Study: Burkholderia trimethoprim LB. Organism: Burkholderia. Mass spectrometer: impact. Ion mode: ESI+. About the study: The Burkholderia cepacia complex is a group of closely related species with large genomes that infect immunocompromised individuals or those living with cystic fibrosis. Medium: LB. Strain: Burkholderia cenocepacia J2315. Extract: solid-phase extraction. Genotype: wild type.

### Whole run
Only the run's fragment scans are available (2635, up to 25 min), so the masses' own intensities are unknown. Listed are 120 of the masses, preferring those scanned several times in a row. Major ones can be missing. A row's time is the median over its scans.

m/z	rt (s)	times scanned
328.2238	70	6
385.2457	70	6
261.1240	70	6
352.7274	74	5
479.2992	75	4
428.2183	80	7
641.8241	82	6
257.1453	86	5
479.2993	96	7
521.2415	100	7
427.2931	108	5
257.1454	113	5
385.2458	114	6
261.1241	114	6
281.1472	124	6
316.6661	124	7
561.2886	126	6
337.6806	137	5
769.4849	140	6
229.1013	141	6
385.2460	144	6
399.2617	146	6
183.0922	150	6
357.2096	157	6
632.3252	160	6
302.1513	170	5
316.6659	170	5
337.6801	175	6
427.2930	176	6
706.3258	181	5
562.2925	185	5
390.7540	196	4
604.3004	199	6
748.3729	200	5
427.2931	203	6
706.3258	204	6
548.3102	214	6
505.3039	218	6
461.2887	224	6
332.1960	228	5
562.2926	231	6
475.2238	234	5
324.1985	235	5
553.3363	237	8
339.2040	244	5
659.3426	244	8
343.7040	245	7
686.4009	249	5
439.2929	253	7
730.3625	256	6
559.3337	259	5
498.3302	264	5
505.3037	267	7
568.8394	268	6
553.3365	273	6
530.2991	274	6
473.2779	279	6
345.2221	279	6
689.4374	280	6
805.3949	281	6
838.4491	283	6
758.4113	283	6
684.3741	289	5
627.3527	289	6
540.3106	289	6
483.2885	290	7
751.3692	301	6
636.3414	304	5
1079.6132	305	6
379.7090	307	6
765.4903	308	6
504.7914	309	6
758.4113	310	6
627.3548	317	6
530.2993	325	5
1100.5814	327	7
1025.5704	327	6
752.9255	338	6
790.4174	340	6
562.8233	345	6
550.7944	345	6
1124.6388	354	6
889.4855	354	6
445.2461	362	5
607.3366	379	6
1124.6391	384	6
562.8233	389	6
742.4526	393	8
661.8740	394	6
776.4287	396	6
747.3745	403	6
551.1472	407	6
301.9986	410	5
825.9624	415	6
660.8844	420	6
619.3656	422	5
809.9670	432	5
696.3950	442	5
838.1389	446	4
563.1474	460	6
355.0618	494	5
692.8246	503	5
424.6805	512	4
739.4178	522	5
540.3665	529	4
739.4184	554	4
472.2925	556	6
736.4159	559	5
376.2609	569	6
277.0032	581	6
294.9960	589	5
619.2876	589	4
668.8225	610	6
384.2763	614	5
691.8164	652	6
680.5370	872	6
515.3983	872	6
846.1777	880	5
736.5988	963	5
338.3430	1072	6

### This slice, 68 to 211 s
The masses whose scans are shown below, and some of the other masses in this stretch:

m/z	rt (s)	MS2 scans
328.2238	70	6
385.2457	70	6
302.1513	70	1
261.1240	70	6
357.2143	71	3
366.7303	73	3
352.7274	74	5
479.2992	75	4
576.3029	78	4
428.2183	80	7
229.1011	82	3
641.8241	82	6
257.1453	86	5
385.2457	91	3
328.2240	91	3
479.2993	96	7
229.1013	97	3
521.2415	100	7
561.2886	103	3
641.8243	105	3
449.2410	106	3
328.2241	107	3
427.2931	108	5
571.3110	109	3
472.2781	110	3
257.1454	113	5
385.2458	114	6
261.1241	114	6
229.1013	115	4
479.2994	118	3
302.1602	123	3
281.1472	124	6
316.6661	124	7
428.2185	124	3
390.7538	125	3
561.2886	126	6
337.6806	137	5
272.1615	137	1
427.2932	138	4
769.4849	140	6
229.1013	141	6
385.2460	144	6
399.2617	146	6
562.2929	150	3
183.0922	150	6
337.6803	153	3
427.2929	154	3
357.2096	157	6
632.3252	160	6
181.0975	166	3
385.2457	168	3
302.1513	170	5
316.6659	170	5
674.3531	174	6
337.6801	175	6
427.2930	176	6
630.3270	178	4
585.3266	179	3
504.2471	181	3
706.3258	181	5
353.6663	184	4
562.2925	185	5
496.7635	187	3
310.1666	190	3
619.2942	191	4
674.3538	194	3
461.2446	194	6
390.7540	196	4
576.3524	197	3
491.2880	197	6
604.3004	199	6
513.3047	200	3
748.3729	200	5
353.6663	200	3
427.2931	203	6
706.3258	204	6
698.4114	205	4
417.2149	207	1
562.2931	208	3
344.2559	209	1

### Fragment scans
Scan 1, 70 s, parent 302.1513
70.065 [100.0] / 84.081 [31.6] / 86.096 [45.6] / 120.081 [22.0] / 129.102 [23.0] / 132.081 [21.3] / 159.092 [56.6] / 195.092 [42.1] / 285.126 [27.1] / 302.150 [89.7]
Likely formula C16H19N3O3 ([M+H]+, ion C16H20N3O3+). Likely class: Carboxylic acids and derivatives.
Candidates for C16H19N3O3 [M+H]+, with the chance of each:
prolyltryptophan, O=C(O)C(Cc1c[nH]c2ccccc12)NC(=O)C1CCCN1: 20%
something else: 80%
Peak assignments:
302.150 precursor
195.092 C13H11N2+
159.092 C10H11N2+
132.081 C9H10N+
129.102 C6H13N2O+
120.081 C8H10N+
86.096 C5H12N+
84.081 C5H10N+
70.065 C4H8N+

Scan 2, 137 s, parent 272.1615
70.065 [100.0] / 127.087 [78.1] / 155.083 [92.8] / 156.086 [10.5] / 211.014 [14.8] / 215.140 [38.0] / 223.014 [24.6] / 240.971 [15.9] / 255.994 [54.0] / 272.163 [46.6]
Likely formula C12H21N3O4 ([M+H]+, ion C12H22N3O4+).
Candidates for C12H21N3O4 [M+H]+, with the chance of each:
Gly-Pro-Val, CC(C)C(NC(=O)C1CCCN1C(=O)CN)C(=O)O: 50%
something else: 50%
Peak assignments:
272.163 precursor
215.140 C10H19N2O3+ loss of C2H3NO
155.083 C7H11N2O2+
127.087 C6H11N2O+
70.065 C4H8N+

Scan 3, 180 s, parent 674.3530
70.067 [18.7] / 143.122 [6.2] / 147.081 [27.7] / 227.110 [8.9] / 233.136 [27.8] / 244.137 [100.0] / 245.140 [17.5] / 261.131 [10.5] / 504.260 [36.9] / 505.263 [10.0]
Likely formula C32H47N7O9 ([M+H]+, ion C32H48N7O9+).
Candidates for C32H47N7O9 [M+H]+, with the chance of each:
CC(N)C(=O)NC(C(=O)N1CCCC1C(=O)NC(Cc1ccc(O)cc1)C(=O)N1CCCC1C(=O)NC(CCC(N)=O)C(=O)O)C(C)C: 45%
something else: 55%
Peak assignments:
504.260 C27H38NO8+
261.131 C8H17N6O4+
233.136 C7H17N6O3+
147.081 C10H11O+

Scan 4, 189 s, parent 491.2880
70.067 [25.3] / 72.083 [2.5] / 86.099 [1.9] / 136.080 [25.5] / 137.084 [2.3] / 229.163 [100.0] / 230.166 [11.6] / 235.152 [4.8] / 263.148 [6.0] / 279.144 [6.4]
The ion is C25H39N4O6+. A better scan would help confirm this. Much of the strong signal is not assigned to this ion.

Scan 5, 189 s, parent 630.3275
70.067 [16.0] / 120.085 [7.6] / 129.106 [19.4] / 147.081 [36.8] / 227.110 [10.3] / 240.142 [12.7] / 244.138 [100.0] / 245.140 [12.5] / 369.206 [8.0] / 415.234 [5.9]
Likely formula C30H43N7O8 ([M+H]+, ion C30H44N7O8+). Likely class: Polypeptides. A better scan would help confirm this.
Candidates for C30H43N7O8 [M+H]+, with the chance of each:
NCCCCC(NC(=O)C1CCC(=O)N1)C(=O)NC(Cc1ccccc1)C(=O)N1CCCC1C(=O)NC(CCC(N)=O)C(=O)O (in silico): 17%
something else: 83%
Peak assignments:
415.234 C21H35O8+
369.206 C23H29O4+
147.081 C10H11O+

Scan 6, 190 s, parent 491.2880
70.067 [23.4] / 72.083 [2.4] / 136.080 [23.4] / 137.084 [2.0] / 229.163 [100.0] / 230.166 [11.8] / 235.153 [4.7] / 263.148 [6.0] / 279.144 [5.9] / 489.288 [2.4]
The ion is C25H39N4O6+. A better scan would help confirm this. Much of the strong signal is not assigned to this ion.

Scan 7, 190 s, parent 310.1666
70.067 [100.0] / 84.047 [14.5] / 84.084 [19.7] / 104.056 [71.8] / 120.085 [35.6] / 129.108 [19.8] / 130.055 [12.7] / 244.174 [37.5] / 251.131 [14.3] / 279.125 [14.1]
Ion formula probably C16H24NO5+. Possibly formed in the source. Much of the strong signal is not assigned to this ion.

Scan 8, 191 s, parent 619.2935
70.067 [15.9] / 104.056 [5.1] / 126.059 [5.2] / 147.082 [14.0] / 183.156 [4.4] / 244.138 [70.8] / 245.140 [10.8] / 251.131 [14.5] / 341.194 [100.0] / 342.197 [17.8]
Likely formula C29H42N6O7S ([M+H]+, ion C29H43N6O7S+). A better scan would help confirm this.
Candidates for C29H42N6O7S [M+H]+, with the chance of each:
CSCCC(N)C(=O)NC(Cc1ccccc1)C(=O)N1CCCC1C(=O)N1CCCC1C(=O)NC(CCC(N)=O)C(=O)O (in silico): 17%
something else: 83%
Peak assignments:
244.138 C12H22NO2S+
147.082 C10H11O+

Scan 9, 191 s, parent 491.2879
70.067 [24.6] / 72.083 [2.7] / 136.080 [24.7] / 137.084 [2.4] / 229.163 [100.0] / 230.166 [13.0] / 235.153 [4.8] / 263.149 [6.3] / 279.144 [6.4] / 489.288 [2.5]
The ion is C25H39N4O6+. A better scan would help confirm this. Much of the strong signal is not assigned to this ion.

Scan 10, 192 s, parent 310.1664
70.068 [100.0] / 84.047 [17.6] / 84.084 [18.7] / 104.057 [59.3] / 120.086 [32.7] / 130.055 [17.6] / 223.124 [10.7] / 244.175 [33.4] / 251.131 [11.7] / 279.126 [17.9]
Ion formula probably C16H24NO5+. Possibly formed in the source. Much of the strong signal is not assigned to this ion.

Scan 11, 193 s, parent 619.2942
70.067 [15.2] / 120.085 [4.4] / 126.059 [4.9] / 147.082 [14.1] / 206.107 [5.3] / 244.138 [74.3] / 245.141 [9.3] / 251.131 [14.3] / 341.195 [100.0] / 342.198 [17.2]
Likely formula C29H42N6O7S ([M+H]+, ion C29H43N6O7S+). A better scan would help confirm this.
Candidates for C29H42N6O7S [M+H]+, with the chance of each:
CSCCC(N)C(=O)NC(Cc1ccccc1)C(=O)N1CCCC1C(=O)N1CCCC1C(=O)NC(CCC(N)=O)C(=O)O (in silico): 17%
something else: 83%
Peak assignments:
244.138 C12H22NO2S+
206.107 C6H16N5OS+
120.085 C5H14NS+

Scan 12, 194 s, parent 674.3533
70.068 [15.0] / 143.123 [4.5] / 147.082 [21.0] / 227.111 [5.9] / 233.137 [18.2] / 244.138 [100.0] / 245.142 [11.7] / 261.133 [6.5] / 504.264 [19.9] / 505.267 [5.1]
Likely formula C32H47N7O9 ([M+H]+, ion C32H48N7O9+).

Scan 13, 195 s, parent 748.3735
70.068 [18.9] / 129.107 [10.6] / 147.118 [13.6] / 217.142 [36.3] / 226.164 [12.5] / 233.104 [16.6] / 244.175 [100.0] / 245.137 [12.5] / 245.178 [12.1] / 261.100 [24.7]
Ion formula probably C35H54N7O9S+. A better scan would help confirm this.
Candidates for C35H53N7O9S [M+H]+, with the chance of each:
CSCCC(NC(=O)C(N)CCC(=O)O)C(=O)N1CCCC1C(=O)NC(Cc1ccccc1)C(=O)N1CCCC1C(=O)NC(CCCCN)C(=O)O: 40%
something else: 60%
Peak assignments:
244.175 C13H26NOS+
233.104 C11H13N4O2+
217.142 C7H17N6O2+

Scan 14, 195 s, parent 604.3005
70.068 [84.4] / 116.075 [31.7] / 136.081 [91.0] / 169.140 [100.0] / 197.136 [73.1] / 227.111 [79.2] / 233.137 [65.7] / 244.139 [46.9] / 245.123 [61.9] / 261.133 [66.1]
The ion is C29H42N5O9+. A better scan would help confirm this.

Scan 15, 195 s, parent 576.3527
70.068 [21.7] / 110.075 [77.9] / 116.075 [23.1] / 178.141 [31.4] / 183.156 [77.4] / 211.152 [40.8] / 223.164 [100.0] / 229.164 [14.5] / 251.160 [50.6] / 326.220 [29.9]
The ion is C28H46N7O6+. A better scan would help confirm this.

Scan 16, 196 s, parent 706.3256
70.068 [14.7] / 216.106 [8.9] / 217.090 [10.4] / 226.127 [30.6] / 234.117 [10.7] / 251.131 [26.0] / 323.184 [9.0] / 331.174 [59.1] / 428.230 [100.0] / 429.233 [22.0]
Likely formula C32H47N7O9S ([M+H]+, ion C32H48N7O9S+). Likely class: Polypeptides. A better scan would help confirm this.
Candidates for C32H47N7O9S [M+H]+, with the chance of each:
CSCCC(N)C(=O)NC(Cc1ccccc1)C(=O)N1CCCC1C(=O)N1CCCC1C(=O)NC(CCC(N)=O)C(=O)NC(CO)C(=O)O (in silico): 15%
something else: 85%
Peak assignments:
234.117 C10H20NO3S+

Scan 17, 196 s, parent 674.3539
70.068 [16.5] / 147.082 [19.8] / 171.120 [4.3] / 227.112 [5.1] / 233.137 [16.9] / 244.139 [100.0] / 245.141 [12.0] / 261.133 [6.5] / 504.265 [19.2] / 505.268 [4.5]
Ion formula probably C32H48N7O9+. A better scan would help confirm this.

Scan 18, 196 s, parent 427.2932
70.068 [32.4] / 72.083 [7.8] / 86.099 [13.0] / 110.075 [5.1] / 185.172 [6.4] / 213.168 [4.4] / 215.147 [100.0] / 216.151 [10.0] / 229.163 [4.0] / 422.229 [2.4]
The ion is C21H39N4O5+. A better scan would help confirm this. Much of the strong signal is not assigned to this ion.

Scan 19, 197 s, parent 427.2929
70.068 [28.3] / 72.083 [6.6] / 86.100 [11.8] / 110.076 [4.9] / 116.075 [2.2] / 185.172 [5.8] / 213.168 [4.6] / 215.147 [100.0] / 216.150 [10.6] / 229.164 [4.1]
The ion is C21H39N4O5+. A better scan would help confirm this. Much of the strong signal is not assigned to this ion.

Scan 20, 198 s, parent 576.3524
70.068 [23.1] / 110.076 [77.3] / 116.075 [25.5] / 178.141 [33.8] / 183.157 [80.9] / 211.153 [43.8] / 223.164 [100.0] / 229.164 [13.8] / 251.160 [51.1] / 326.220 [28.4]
Likely formula C28H45N7O6 ([M+H]+, ion C28H46N7O6+). Likely class: Polypeptides. A better scan would help confirm this.
Peak assignments:
326.220 C15H28N5O3+
251.160 C10H23N2O5+

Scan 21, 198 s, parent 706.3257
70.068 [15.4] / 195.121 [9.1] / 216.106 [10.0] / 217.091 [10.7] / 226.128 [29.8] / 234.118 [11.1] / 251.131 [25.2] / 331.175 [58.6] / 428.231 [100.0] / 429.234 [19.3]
Likely formula C32H47N7O9S ([M+H]+, ion C32H48N7O9S+). Likely class: Polypeptides. A better scan would help confirm this.
Candidates for C32H47N7O9S [M+H]+, with the chance of each:
CSCCC(N)C(=O)NC(Cc1ccccc1)C(=O)N1CCCC1C(=O)N1CCCC1C(=O)NC(CCC(N)=O)C(=O)NC(CO)C(=O)O (in silico): 15%
something else: 85%

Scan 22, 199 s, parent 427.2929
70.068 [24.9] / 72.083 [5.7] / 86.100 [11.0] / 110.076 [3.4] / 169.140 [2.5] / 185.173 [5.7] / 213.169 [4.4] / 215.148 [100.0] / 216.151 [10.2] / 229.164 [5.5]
The ion is C21H39N4O5+. A better scan would help confirm this. Much of the strong signal is not assigned to this ion.

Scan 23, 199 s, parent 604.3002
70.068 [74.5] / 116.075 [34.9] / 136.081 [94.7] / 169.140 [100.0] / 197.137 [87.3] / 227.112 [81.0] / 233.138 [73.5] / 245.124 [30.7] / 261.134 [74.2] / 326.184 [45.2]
The ion is C29H42N5O9+. A better scan would help confirm this.

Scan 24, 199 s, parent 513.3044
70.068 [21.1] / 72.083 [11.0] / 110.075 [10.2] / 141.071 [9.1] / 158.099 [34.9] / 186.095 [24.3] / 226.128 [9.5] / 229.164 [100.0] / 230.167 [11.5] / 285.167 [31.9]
The ion is C23H41N6O7+. A better scan would help confirm this.

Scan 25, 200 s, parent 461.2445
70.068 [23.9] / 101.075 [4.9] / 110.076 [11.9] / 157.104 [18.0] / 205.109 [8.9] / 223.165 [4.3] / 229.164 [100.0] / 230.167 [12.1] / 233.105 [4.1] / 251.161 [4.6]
Ion formula probably C20H37N4O6S+. This spectrum alone may not be enough to confirm it.

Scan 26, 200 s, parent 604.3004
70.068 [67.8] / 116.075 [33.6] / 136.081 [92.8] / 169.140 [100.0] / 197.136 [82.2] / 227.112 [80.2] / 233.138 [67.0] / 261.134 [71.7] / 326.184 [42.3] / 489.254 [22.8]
The ion is C29H42N5O9+. A better scan would help confirm this.

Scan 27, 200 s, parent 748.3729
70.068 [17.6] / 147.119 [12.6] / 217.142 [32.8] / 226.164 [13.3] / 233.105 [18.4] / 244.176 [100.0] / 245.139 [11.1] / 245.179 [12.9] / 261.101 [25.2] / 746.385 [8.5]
The ion is C35H54N7O9S+. A better scan would help confirm this.

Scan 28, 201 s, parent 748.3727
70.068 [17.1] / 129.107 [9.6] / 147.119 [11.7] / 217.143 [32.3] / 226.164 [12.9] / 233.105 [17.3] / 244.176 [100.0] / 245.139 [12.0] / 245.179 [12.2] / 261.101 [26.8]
The ion is C35H54N7O9S+. A better scan would help confirm this.

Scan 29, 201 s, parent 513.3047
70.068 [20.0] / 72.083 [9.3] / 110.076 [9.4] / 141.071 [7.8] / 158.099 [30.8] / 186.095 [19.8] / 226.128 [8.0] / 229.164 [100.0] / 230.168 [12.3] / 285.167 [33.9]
The ion is C23H41N6O7+. A better scan would help confirm this.

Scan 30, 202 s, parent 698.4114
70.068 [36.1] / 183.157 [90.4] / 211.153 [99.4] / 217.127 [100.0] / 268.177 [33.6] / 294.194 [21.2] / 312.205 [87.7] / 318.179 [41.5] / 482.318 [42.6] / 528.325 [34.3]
Ion formula probably C32H56N7O10+. A better scan would help confirm this.

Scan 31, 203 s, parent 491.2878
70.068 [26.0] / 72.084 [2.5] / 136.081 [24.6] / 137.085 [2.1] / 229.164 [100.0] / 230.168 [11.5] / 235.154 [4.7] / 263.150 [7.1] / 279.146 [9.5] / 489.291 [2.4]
The ion is C25H39N4O6+. A better scan would help confirm this.

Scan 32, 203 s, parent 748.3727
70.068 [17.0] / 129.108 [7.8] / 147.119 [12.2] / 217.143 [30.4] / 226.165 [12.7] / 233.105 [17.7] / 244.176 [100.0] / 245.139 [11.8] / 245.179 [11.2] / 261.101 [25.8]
The ion is C35H54N7O9S+. A better scan would help confirm this.

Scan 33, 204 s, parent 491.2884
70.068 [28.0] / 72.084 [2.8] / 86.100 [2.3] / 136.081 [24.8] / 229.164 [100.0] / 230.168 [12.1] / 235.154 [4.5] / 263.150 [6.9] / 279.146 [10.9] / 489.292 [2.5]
The ion is C25H39N4O6+. A better scan would help confirm this.

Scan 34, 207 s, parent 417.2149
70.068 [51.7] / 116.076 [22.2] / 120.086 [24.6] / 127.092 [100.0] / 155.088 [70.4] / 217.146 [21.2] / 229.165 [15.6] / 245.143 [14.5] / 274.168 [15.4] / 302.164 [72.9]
Likely formula C21H28N4O5 ([M+H]+, ion C21H29N4O5+). Much of the strong signal is not assigned to this ion.

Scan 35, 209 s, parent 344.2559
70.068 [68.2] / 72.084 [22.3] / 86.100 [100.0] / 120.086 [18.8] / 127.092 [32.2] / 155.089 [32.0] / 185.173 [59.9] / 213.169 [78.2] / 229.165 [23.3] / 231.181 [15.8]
Ion formula probably C17H34N3O4+. This spectrum alone may not be enough to confirm it. Much of the strong signal is not assigned to this ion.

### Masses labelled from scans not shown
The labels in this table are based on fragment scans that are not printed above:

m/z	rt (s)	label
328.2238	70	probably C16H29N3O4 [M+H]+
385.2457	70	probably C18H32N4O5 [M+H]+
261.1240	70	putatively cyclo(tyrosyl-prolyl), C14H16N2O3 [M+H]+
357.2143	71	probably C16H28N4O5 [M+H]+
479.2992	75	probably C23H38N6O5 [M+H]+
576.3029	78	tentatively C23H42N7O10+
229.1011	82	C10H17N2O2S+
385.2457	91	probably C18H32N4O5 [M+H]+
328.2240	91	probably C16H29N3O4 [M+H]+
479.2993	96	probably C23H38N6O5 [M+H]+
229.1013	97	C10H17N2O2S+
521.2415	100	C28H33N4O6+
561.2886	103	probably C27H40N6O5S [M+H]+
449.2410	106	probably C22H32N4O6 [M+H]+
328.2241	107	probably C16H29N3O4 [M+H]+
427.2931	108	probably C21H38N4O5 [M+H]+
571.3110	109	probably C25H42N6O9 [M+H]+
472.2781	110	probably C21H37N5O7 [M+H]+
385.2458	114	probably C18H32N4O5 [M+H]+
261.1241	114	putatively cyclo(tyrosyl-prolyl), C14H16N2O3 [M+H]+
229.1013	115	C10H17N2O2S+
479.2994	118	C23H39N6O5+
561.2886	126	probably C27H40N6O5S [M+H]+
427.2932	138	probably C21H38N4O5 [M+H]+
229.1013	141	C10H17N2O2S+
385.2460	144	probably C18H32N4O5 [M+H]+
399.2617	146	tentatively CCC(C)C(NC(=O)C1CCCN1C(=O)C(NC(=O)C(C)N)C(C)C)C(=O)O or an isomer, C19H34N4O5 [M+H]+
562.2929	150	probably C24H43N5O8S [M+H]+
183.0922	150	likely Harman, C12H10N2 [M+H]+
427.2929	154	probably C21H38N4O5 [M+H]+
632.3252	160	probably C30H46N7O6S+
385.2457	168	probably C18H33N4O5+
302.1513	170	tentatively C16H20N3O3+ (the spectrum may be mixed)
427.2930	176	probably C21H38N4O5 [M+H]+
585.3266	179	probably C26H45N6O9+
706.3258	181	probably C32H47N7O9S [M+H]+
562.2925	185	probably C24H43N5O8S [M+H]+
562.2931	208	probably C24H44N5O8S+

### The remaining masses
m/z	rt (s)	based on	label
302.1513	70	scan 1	probably C16H19N3O3 [M+H]+
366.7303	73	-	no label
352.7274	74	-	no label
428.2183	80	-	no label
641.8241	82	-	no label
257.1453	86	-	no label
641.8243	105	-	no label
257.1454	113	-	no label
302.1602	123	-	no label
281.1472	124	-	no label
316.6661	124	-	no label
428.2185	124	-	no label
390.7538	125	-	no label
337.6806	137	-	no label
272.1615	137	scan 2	probably C12H21N3O4 [M+H]+
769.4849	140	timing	probably [2M+H]+ of the molecule that gives 385.2460 (C18H32N4O5)
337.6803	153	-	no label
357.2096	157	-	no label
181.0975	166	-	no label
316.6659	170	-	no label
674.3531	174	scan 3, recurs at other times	probably C32H47N7O9 [M+H]+ (perhaps background, or a peak's tail)
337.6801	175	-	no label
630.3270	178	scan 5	probably C30H43N7O8 [M+H]+
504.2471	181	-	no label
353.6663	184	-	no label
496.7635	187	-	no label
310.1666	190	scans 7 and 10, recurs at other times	tentatively C16H24NO5+ (the spectrum may be mixed) (perhaps background, or a peak's tail)
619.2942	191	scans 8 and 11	probably C29H42N6O7S [M+H]+
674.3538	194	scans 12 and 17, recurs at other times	probably C32H47N7O9 [M+H]+ (perhaps background, or a peak's tail)
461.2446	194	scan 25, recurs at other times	tentatively C20H37N4O6S+ (perhaps background, or a peak's tail)
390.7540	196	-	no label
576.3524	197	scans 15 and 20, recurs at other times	probably C28H45N7O6 [M+H]+ (perhaps background, or a peak's tail)
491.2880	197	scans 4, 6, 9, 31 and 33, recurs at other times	probably C25H39N4O6+ (the spectrum may be mixed) (perhaps background, or a peak's tail)
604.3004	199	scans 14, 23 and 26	probably C29H42N5O9+
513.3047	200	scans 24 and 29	probably C23H41N6O7+
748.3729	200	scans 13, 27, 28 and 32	tentatively C35H54N7O9S+
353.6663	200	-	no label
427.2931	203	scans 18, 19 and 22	probably C21H39N4O5+ (the spectrum may be mixed)
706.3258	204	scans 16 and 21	probably C32H47N7O9S [M+H]+
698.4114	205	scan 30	tentatively C32H56N7O10+
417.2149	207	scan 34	probably C21H28N4O5 [M+H]+ (the spectrum may be mixed)
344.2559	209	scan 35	tentatively C17H34N3O4+ (the spectrum may be mixed)

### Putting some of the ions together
- At 144 s, 2 masses probably come from one molecule, C18H32N4O5: 385.2460 [M+H]+ and 769.4849 [2M+H]+.